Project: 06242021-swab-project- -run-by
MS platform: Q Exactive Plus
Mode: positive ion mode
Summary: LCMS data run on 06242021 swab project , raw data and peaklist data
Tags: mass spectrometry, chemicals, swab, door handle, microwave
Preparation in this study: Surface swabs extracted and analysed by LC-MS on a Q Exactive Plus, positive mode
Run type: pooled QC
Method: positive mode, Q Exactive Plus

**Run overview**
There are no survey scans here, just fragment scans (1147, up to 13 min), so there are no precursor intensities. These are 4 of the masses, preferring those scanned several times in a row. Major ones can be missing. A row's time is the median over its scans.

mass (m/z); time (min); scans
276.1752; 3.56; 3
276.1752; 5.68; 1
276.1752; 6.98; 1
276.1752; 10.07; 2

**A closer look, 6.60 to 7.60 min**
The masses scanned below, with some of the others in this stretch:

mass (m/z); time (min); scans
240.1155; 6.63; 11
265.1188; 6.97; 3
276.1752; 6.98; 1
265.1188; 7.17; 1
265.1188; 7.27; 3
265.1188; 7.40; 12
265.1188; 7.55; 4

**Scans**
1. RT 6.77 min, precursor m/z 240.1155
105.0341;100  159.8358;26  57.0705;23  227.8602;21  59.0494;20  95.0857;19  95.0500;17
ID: Peaks explained: 105.0341 C7H5O+, 95.0857 C7H11+, 59.0494 C3H7O+, 57.0705 C4H9+. Ion formula C13H19ClNO+; adduct and structure open. Estimated probability 0.93. Class: Benzene and substituted derivatives.

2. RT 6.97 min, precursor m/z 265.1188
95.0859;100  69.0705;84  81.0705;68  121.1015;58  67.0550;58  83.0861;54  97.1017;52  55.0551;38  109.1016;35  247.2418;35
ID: Peaks explained: 95.0859 C7H11+, 81.0705 C6H9+, 69.0705 C5H9+. Ion formula C13H17N2O4+; adduct and structure open. Estimated probability 0.95.

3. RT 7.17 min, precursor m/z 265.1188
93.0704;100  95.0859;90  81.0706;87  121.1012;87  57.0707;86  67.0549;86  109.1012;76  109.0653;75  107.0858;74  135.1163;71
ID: Peaks explained: 121.1012 C9H13+, 95.0859 C7H11+, 93.0704 C7H9+, 81.0706 C6H9+, 67.0549 C5H7+, 57.0707 C4H9+. Ion formula C13H17N2O4+; adduct and structure open. Estimated probability 0.95.

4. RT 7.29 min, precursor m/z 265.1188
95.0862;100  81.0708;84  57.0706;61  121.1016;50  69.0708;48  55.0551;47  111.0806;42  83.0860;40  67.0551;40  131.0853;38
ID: Assigned product ions: 95.0862 C7H11+, 81.0708 C6H9+, 57.0706 C4H9+. Ion formula C13H17N2O4+; adduct and structure open. Estimated probability 0.95.

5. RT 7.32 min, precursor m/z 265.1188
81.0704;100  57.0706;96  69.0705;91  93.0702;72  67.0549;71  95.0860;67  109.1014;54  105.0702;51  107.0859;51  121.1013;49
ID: Fragments: 81.0704 C6H9+, 57.0706 C4H9+. Ion formula C13H17N2O4+; adduct and structure open. Estimated probability 0.95.

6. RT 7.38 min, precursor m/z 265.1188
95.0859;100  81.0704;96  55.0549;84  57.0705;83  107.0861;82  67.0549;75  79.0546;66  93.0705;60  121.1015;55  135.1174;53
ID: Fragments: 95.0859 C7H11+, 81.0704 C6H9+, 55.0549 C4H7+. Ion formula C13H17N2O4+; adduct and structure open. Estimated probability 0.95.

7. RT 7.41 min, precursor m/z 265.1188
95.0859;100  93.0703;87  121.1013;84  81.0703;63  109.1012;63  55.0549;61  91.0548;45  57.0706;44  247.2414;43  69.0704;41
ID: Assigned ions: 121.1013 C9H13+, 95.0859 C7H11+, 93.0703 C7H9+, 81.0703 C6H9+. Ion formula C13H17N2O4+; adduct and structure open. Estimated probability 0.95.

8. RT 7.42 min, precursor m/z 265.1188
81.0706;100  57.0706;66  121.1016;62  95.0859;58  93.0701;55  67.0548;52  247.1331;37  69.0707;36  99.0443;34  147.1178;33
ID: Fragments: 121.1016 C9H13+, 95.0859 C7H11+, 93.0701 C7H9+, 81.0706 C6H9+, 67.0548 C5H7+, 57.0706 C4H9+. Ion formula C13H17N2O4+; adduct and structure open. Estimated probability 0.95.

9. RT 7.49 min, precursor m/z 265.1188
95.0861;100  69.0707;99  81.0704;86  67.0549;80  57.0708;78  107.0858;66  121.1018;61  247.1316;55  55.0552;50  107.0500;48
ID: Assigned ions: 95.0861 C7H11+, 69.0707 C5H9+. Ion formula C13H17N2O4+; adduct and structure open. Estimated probability 0.95.

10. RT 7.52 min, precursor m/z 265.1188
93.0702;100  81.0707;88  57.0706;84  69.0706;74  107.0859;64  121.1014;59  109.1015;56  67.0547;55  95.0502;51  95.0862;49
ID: Peaks explained: 93.0702 C7H9+, 81.0707 C6H9+, 57.0706 C4H9+. Ion formula C13H17N2O4+; adduct and structure open. Estimated probability 0.95.

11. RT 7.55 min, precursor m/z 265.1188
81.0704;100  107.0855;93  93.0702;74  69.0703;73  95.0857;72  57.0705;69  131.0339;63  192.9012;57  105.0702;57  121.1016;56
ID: Assigned product ions: 107.0855 C8H11+, 93.0702 C7H9+, 81.0704 C6H9+. Ion formula C13H17N2O4+; adduct and structure open. Estimated probability 0.95.

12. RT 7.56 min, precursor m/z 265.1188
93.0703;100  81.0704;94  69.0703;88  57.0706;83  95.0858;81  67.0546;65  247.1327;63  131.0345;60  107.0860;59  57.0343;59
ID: Peaks explained: 93.0703 C7H9+, 81.0704 C6H9+. Ion formula C13H17N2O4+; adduct and structure open. Estimated probability 0.95.

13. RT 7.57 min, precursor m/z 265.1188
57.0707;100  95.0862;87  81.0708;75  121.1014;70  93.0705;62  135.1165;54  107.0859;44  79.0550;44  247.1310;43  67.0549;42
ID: Assigned ions: 95.0862 C7H11+, 57.0707 C4H9+. Ion formula C13H17N2O4+; adduct and structure open. Estimated probability 0.95.

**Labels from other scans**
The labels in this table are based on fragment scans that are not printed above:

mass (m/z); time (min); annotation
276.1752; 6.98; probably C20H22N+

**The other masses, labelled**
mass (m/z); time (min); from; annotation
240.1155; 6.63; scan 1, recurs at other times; C13H19ClNO+ (perhaps background, or a peak's tail)
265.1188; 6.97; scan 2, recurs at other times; C13H17N2O4+ (perhaps background, or a peak's tail)
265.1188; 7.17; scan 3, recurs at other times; C13H17N2O4+ (perhaps background, or a peak's tail)
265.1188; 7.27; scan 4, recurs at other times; C13H17N2O4+ (perhaps background, or a peak's tail)
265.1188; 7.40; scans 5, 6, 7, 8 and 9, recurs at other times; C13H17N2O4+ (perhaps background, or a peak's tail)
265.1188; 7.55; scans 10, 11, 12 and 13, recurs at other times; C13H17N2O4+ (perhaps background, or a peak's tail)